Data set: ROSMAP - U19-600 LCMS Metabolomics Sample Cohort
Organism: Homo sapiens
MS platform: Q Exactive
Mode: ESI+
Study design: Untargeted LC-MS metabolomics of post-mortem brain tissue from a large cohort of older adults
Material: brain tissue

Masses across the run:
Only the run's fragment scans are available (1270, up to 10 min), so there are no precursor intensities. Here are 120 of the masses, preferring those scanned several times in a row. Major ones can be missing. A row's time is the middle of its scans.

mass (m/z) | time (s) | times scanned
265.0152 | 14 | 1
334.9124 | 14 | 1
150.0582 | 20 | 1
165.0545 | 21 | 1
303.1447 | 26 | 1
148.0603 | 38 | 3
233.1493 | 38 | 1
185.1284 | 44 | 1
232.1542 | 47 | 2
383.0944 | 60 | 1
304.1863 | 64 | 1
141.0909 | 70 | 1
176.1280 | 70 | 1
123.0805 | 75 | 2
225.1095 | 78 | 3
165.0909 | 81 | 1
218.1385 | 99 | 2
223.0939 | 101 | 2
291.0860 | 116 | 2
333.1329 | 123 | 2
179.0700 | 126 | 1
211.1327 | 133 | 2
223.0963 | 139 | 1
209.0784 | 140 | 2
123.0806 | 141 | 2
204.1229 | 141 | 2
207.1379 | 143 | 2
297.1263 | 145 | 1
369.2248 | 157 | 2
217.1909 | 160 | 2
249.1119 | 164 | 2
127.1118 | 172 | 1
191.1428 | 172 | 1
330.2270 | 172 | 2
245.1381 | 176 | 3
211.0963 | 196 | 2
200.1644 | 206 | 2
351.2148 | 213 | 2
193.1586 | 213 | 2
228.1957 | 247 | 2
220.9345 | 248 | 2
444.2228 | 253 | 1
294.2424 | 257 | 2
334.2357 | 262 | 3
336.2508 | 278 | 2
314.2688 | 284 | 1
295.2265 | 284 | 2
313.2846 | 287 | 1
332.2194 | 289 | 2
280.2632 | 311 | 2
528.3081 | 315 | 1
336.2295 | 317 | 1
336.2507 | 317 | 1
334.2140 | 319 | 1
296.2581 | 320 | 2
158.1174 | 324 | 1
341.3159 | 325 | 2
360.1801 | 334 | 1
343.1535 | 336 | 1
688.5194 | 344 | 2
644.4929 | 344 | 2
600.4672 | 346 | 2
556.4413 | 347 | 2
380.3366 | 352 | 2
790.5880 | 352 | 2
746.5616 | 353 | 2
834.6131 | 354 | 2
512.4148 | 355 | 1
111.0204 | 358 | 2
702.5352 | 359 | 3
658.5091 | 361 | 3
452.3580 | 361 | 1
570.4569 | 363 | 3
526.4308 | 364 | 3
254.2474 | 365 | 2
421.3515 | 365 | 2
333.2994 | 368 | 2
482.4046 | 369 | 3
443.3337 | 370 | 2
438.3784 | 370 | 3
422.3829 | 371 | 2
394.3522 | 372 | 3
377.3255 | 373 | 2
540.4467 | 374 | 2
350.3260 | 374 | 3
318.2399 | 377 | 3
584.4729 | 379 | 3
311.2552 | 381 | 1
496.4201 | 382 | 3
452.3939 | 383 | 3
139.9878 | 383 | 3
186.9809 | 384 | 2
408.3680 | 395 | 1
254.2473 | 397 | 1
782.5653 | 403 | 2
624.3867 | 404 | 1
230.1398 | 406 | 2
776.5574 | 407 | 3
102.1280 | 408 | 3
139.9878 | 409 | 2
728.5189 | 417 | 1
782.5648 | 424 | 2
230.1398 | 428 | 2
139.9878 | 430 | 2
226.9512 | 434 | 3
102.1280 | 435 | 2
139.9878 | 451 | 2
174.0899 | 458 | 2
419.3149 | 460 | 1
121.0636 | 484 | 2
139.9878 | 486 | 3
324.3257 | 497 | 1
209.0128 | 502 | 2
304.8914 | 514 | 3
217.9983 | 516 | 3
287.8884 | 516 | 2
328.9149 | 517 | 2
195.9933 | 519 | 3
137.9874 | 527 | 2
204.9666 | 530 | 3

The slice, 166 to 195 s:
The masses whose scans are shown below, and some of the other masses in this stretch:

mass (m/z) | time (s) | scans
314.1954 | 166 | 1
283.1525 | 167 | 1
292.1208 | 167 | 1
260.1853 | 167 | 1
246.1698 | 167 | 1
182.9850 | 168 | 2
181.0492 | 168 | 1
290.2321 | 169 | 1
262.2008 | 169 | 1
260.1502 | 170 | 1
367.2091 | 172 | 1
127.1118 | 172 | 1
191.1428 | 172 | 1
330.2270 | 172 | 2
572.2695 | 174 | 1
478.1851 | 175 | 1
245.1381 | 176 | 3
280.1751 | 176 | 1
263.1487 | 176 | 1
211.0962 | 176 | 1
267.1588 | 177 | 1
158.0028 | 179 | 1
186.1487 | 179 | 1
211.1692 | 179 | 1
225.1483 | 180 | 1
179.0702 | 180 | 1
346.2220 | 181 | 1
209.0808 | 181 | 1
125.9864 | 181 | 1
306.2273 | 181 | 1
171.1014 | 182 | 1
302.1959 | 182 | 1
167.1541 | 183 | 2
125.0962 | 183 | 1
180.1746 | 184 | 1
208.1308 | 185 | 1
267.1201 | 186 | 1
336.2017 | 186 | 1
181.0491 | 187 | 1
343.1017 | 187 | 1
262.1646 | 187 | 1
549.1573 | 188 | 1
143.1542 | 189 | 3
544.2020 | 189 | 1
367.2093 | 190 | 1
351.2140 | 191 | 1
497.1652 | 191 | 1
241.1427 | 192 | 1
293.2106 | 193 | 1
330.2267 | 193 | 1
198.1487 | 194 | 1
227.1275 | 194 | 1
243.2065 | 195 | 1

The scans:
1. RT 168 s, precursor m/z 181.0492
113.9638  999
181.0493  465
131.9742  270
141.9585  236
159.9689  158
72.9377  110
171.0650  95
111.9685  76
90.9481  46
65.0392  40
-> Ion formula C9H9O4+; adduct and structure open. Much of the strong signal is not assigned to this ion.

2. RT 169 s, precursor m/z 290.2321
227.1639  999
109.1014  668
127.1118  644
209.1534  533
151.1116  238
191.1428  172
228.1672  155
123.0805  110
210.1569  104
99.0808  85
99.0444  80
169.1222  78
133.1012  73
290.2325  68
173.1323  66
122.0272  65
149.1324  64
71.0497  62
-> C15H32NO4+; most likely C15H28O4 as [M+NH4]+. No structure assigned.
Peaks: 290.2325 precursor; 227.1639 C13H23O3+; 209.1534 C13H21O2+; 191.1428 C13H19O+; 173.1323 C13H17+; 151.1116 C10H15O+; 149.1324 C11H17+; 133.1012 C10H13+; 127.1118 C8H15O+; 123.0805 C8H11O+; 109.1014 C8H13+; 99.0808 C6H11O+; 99.0444 C5H7O2+; 71.0497 C4H7O+

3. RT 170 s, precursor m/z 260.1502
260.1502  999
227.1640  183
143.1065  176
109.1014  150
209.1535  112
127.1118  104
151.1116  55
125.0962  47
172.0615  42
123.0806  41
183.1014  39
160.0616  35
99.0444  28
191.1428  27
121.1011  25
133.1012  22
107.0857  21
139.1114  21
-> Low-mass fragments fit 172.0615 C8H6N5+, 160.0616 C7H6N5+, 151.1116 C10H15O+, 143.1065 C8H15O2+, 127.1118 C8H15O+, 125.0962 C8H13O+, 123.0806 C8H11O+, 121.1011 C9H13+, 109.1014 C8H13+, 107.0857 C8H11+, 99.0444 C5H7O2+.

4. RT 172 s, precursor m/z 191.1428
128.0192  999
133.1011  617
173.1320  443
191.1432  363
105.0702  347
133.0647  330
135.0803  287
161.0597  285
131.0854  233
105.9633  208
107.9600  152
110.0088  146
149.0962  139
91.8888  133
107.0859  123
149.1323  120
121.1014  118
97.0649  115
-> Ion formula C13H19O+; adduct and structure open.
Peaks: 191.1432 precursor; 173.1320 C13H17+ loss of H2O; 149.1323 C11H17+ loss of C2H2O; 149.0962 C10H13O+ loss of C3H6; 135.0803 C9H11O+ loss of C4H8; 133.1011 C10H13+ loss of C3H6O; 133.0647 C9H9O+ loss of C4H10; 131.0854 C10H11+ loss of C3H8O; 121.1014 C9H13+ loss of C4H6O; 107.0859 C8H11+ loss of C5H8O; 105.0702 C8H9+ loss of C5H10O; 97.0649 C6H9O+ loss of C7H10

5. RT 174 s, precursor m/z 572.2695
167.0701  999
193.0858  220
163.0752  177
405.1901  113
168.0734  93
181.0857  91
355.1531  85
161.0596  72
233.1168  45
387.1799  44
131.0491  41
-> [M+NH4]+ of C27H38O12; a weak lead is Ssioriside, COc1cc(CC(CO)C(COC2OCC(O)C(O)C2O)Cc2cc(OC)c(O)c(OC)c2)cc(OC)c1O or something close to it. Class: Lignan glycosides.
Peaks: 405.1901 C22H29O7+; 233.1168 C14H17O3+; 193.0858 C11H13O3+; 181.0857 C10H13O3+; 167.0701 C9H11O3+; 163.0752 C10H11O2+; 161.0596 C10H9O2+; 131.0491 C9H7O+

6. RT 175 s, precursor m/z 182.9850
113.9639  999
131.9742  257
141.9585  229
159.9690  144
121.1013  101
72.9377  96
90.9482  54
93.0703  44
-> Likely inorganic or metal-containing ion.

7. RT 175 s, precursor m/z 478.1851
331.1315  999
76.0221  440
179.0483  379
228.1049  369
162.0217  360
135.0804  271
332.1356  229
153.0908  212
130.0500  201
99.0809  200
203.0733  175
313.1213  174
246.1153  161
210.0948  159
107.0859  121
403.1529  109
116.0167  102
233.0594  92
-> C19H32N3O9S+; most likely C19H31N3O9S as [M+H]+. No structure assigned. Class: Carboxylic acids and derivatives.
Structure candidates for C19H31N3O9S [M+H]+, most likely first: 5% CCCCCC(=O)C(CC(=O)O)SCC(NC(=O)CCC(N)C(=O)O)C(=O)NCC(=O)O (in silico); 4% NC(CCC(=O)NC(CSC1CC(=O)OC1CCCCCO)C(=O)NCC(=O)O)C(=O)O (in silico); 3% CCCCCC(=O)CC(SCC(NC(=O)CCC(N)C(=O)O)C(=O)NCC(=O)O)C(=O)O (in silico); 88% not listed
Peaks: 403.1529 C17H27N2O7S+ loss of C2H5NO2; 313.1213 C14H21N2O4S+; 228.1049 C11H18NO2S+; 210.0948 C11H16NOS+; 179.0483 C5H11N2O3S+; 162.0217 C5H8NO3S+; 153.0908 C9H13O2+; 135.0804 C9H11O+; 130.0500 C5H8NO3+; 116.0167 C4H6NOS+; 107.0859 C8H11+; 99.0809 C6H11O+; 76.0221 C2H6NS+

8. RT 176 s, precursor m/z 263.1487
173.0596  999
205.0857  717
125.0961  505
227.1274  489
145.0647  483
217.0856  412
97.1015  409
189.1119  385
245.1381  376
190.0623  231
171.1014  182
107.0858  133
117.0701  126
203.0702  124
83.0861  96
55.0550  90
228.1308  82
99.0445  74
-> Ion formula C12H23O6+; adduct and structure open.
Peaks: 245.1381 C12H21O5+ loss of H2O; 227.1274 C12H19O4+ loss of 2 H2O; 189.1119 C9H17O4+ loss of C3H6O2; 171.1014 C9H15O3+ loss of C3H8O3; 145.0647 C10H9O+; 125.0961 C8H13O+; 117.0701 C9H9+; 107.0858 C8H11+; 99.0445 C5H7O2+; 97.1015 C7H13+; 83.0861 C6H11+; 55.0550 C4H7+

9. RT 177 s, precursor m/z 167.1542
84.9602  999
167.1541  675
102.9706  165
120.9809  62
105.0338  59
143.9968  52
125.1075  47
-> Best ion formula, uncertain: C10H19N2+. This spectrum alone may not be enough to confirm it. Much of the strong signal is not assigned to this ion.

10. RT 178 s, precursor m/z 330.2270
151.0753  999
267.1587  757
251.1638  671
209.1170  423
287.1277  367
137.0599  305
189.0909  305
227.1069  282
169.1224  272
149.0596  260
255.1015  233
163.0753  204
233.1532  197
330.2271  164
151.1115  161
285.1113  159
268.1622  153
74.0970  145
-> C17H32NO5+; most likely C17H28O5 as [M+NH4]+. No structure assigned.
Structure candidates for C17H28O5 [M+NH4]+, most likely first: 12% Arteether, CCOC1OC2OC3(C)CCC4C(C)CCC(C1C)C24OO3; 88% not listed
Peaks: 330.2271 precursor; 267.1587 C15H23O4+; 251.1638 C15H23O3+; 233.1532 C15H21O2+; 169.1224 C10H17O2+; 163.0753 C10H11O2+; 151.1115 C10H15O+; 151.0753 C9H11O2+; 149.0596 C9H9O2+; 137.0599 C8H9O2+

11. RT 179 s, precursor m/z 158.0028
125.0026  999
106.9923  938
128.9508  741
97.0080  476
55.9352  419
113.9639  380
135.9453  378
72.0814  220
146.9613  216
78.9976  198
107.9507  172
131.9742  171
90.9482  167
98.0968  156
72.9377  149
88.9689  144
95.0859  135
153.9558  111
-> Likely iron adduct ion: FeC5H10O2+. This scan alone may not settle the call.

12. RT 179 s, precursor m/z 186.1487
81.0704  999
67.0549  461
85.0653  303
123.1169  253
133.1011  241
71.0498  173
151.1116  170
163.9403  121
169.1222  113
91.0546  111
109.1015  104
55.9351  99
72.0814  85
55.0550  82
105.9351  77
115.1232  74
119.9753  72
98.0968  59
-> C10H20NO2+; most likely C10H16O2 as [M+NH4]+. No structure assigned.
Peaks: 169.1222 C10H17O2+ loss of NH3; 151.1116 C10H15O+ loss of H2O + NH3; 133.1011 C10H13+ loss of 2 H2O + NH3; 123.1169 C9H15+ loss of CH5NO2; 109.1015 C8H13+ loss of C2H7NO2; 91.0546 C7H7+; 85.0653 C5H9O+; 81.0704 C6H9+; 71.0498 C4H7O+; 67.0549 C5H7+; 55.0550 C4H7+

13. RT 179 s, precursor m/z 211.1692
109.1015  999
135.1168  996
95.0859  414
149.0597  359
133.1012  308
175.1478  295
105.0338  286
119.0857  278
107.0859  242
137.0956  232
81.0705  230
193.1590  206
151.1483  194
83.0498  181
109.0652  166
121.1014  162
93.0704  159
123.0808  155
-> C13H23O2+; most likely C13H22O2 as [M+H]+. No structure assigned.
Peaks: 193.1590 C13H21O+ loss of H2O; 175.1478 C13H19+ loss of 2 H2O; 151.1483 C11H19+ loss of C2H4O2; 137.0956 C9H13O+ loss of C4H10O; 135.1168 C10H15+ loss of C3H8O2; 133.1012 C10H13+; 123.0808 C8H11O+ loss of C5H12O; 121.1014 C9H13+ loss of C4H10O2; 109.1015 C8H13+; 109.0652 C7H9O+; 107.0859 C8H11+; 95.0859 C7H11+; 93.0704 C7H9+; 83.0498 C5H7O+; 81.0705 C6H9+

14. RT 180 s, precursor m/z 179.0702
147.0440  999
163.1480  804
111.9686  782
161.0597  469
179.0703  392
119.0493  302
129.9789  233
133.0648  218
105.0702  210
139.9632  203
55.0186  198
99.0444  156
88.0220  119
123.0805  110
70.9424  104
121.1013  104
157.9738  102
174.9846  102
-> C10H11O3+; most likely C10H10O3 as [M+H]+. No structure assigned.
Peaks: 179.0703 precursor; 161.0597 C10H9O2+ loss of H2O; 147.0440 C9H7O2+ loss of CH4O; 133.0648 C9H9O+ loss of CH2O2; 123.0805 C8H11O+ loss of C2O2; 119.0493 C8H7O+ loss of C2H4O2; 105.0702 C8H9+ loss of C2H2O3; 99.0444 C5H7O2+ loss of C5H4O; 55.0186 C3H3O+

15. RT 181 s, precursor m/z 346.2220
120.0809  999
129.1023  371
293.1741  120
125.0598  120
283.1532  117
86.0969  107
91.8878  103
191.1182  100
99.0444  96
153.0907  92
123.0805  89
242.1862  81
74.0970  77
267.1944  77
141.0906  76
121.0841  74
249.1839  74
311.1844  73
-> Best ion formula, uncertain: C17H32NO6+.
Peaks: 293.1741 C17H25O4+ loss of 2 H2O + NH3; 153.0907 C9H13O2+; 141.0906 C8H13O2+; 125.0598 C7H9O2+; 123.0805 C8H11O+; 99.0444 C5H7O2+

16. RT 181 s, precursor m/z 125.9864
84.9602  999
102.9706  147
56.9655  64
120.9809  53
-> Likely calcium adduct ion: CaC3H4NO2+.

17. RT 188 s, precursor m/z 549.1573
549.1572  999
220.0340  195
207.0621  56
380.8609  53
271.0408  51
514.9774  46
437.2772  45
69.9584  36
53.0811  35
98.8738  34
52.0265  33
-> Ion formula C24H30NaO13+; adduct and structure open. Another ion of the same compound would help confirm this.

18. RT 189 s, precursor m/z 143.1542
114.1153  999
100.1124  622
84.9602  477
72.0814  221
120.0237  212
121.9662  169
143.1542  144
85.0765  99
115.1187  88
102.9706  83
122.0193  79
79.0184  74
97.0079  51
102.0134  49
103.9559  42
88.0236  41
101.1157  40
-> C8H19N2+; most likely C8H18N2 as [M+H]+. No structure assigned.
Peaks: 143.1542 precursor; 100.1124 C6H14N+ loss of C2H5N; 85.0765 C4H9N2+ loss of C4H10; 72.0814 C4H10N+ loss of C4H9N

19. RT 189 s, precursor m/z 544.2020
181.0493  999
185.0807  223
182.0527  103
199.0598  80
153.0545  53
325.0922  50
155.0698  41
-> [M+NH4]+ of C24H30O13; a weak lead is COc1cc(C(=O)OCC2OC(Oc3cc(OC)c(OC)c(OC)c3)C(O)C(O)C2O)cc(OC)c1O or something close to it. Class: Tannins.
Structure candidates for C24H30O13 [M+NH4]+, most likely first: 38% COc1cc(C(=O)OCC2OC(Oc3cc(OC)c(OC)c(OC)c3)C(O)C(O)C2O)cc(OC)c1O; 62% not listed
Peaks: 325.0922 C15H17O8+; 199.0598 C9H11O5+; 185.0807 C9H13O4+; 181.0493 C9H9O4+; 155.0698 C8H11O3+; 153.0545 C8H9O3+

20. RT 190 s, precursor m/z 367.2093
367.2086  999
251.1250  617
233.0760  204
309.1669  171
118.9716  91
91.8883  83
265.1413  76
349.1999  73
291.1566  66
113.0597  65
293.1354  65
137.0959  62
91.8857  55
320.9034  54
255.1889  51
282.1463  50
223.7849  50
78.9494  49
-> Best ion formula, uncertain: C18H32NaO6+. This scan alone may not settle the call.
Peaks: 367.2086 precursor; 349.1999 C18H30NaO5+ loss of H2O; 309.1669 C15H26NaO5+ loss of C3H6O; 293.1354 C14H22NaO5+ loss of C4H10O; 291.1566 C15H24NaO4+ loss of C3H8O2; 265.1413 C13H22NaO4+; 251.1250 C12H20NaO4+; 137.0959 C9H13O+; 113.0597 C6H9O2+

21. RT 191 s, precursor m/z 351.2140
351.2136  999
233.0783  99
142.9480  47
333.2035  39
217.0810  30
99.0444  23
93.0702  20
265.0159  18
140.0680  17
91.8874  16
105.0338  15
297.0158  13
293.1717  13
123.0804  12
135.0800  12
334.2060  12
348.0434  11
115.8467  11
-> Best ion formula, uncertain: C18H32NaO5+. Another ion of the same compound would help confirm this.

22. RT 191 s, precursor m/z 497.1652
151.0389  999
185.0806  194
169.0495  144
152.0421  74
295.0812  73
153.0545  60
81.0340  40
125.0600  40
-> [M+H]+ of C23H28O12; a weak lead is COc1cc(C(=O)OCC2OC(Oc3cc(OC)c(OC)c(OC)c3)C(O)C(O)C2O)ccc1O or something close to it.
Peaks: 295.0812 C14H15O7+; 185.0806 C9H13O4+; 169.0495 C8H9O4+; 153.0545 C8H9O3+; 151.0389 C8H7O3+; 125.0600 C7H9O2+; 81.0340 C5H5O+

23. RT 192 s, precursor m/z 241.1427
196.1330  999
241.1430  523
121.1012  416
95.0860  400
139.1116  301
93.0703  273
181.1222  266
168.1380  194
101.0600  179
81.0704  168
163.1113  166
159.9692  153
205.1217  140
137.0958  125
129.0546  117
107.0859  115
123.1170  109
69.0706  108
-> Best ion formula, uncertain: C13H21O4+.
Structure candidates for C13H20O4 [M+H]+, most likely first: 4% bis(prop-2-enyl) heptanedioate, C=CCOC(=O)CCCCCC(=O)OCC=C; 3% C#CCOC(=O)CCCCCCCCC(=O)O (in silico); 3% 9-acetyloxynona-2,7-dienyl acetate, CC(=O)OCC=CCCCC=CCOC(C)=O; 90% not listed
Peaks: 241.1430 precursor; 205.1217 C13H17O2+ loss of 2 H2O; 181.1222 C11H17O2+ loss of C2H4O2; 163.1113 C11H15O+ loss of C2H6O3; 139.1116 C9H15O+; 137.0958 C9H13O+; 129.0546 C6H9O3+; 123.1170 C9H15+; 121.1012 C9H13+; 107.0859 C8H11+; 101.0600 C5H9O2+; 95.0860 C7H11+; 93.0703 C7H9+; 81.0704 C6H9+; 69.0706 C5H9+

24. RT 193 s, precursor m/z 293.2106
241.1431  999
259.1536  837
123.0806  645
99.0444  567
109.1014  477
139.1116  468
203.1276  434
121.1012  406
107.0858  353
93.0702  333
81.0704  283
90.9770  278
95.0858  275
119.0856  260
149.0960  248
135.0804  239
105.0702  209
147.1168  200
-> Ion formula C18H29O3+; adduct and structure open.
Peaks: 149.0960 C10H13O+; 147.1168 C11H15+; 139.1116 C9H15O+; 135.0804 C9H11O+; 123.0806 C8H11O+; 121.1012 C9H13+; 119.0856 C9H11+; 109.1014 C8H13+; 107.0858 C8H11+; 105.0702 C8H9+; 99.0444 C5H7O2+; 95.0858 C7H11+; 93.0702 C7H9+; 81.0704 C6H9+

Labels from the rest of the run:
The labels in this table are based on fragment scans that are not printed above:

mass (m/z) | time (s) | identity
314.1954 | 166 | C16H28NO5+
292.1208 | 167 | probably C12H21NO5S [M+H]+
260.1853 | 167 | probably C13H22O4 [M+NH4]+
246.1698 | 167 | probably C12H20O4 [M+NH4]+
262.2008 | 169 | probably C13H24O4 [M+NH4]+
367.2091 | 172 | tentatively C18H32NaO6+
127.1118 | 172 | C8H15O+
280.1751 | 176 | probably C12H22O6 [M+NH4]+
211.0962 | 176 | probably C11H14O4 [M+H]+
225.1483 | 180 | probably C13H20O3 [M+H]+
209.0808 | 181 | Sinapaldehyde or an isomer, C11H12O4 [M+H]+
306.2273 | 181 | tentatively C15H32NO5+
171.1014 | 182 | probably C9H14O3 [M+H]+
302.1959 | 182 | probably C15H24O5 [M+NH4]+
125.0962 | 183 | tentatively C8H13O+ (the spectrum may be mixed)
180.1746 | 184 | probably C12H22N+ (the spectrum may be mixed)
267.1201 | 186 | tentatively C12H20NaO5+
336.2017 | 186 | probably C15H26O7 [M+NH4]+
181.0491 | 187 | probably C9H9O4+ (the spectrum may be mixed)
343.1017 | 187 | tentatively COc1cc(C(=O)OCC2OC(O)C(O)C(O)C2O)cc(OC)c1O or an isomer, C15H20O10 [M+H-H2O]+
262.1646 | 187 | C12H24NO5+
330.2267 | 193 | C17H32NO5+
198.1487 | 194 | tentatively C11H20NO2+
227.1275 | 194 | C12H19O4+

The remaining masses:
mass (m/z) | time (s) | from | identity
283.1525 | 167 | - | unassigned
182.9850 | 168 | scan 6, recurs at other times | probably an inorganic or metal-containing ion (perhaps background, or a peak's tail)
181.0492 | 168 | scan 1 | probably C9H9O4+ (the spectrum may be mixed)
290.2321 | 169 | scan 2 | probably C15H28O4 [M+NH4]+
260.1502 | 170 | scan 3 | unassigned
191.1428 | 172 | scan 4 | C13H19O+
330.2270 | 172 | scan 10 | probably C17H28O5 [M+NH4]+
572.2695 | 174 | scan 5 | tentatively Ssioriside or an isomer, C27H38O12 [M+NH4]+
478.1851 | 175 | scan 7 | probably C19H31N3O9S [M+H]+
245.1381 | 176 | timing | probably [M+H-H2O]+ of the molecule that gives 280.1751 (C12H22O6)
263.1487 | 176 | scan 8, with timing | probably [M+H]+ of the molecule that gives 280.1751 (C12H22O6)
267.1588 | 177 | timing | probably [M+H-H2O]+ of the molecule that gives 302.1959 (C15H24O5)
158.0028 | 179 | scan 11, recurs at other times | probably an iron adduct ion (perhaps background, or a peak's tail)
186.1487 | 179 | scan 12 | probably C10H16O2 [M+NH4]+
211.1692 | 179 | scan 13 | probably C13H22O2 [M+H]+
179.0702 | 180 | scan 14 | probably C10H10O3 [M+H]+
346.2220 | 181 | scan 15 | tentatively C17H32NO6+
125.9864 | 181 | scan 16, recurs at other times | probably a calcium adduct ion (perhaps background, or a peak's tail)
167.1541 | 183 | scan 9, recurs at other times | tentatively C10H19N2+ (the spectrum may be mixed) (perhaps background, or a peak's tail)
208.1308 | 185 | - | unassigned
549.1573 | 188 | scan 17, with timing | probably [M+Na]+ of the molecule that gives 544.2020 (C24H30O13)
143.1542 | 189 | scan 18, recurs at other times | probably C8H18N2 [M+H]+ (perhaps background, or a peak's tail)
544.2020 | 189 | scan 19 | tentatively COc1cc(C(=O)OCC2OC(Oc3cc(OC)c(OC)c(OC)c3)C(O)C(O)C2O)cc(OC)c1O or an isomer, C24H30O13 [M+NH4]+
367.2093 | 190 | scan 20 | tentatively C18H32NaO6+
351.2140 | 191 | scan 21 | tentatively C18H32NaO5+
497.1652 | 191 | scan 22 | tentatively COc1cc(C(=O)OCC2OC(Oc3cc(OC)c(OC)c(OC)c3)C(O)C(O)C2O)ccc1O or an isomer, C23H28O12 [M+H]+
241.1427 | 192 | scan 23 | tentatively C13H21O4+
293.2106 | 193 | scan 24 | C18H29O3+
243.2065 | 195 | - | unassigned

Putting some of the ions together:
- At 176 s, 3 masses probably come from one molecule, C12H22O6: 280.1751 [M+NH4]+, 263.1487 [M+H]+ and 245.1381 [M+H-H2O]+.
- At 182 s, 2 masses probably come from one molecule, C15H24O5: 302.1959 [M+NH4]+ and 267.1588 [M+H-H2O]+.
- At 189 s, 2 masses probably come from one molecule, tentatively COc1cc(C(=O)OCC2OC(Oc3cc(OC)c(OC)c(OC)c3)C(O)C(O)C2O)cc(OC)c1O or an isomer (C24H30O13): 544.2020 [M+NH4]+ and 549.1573 [M+Na]+.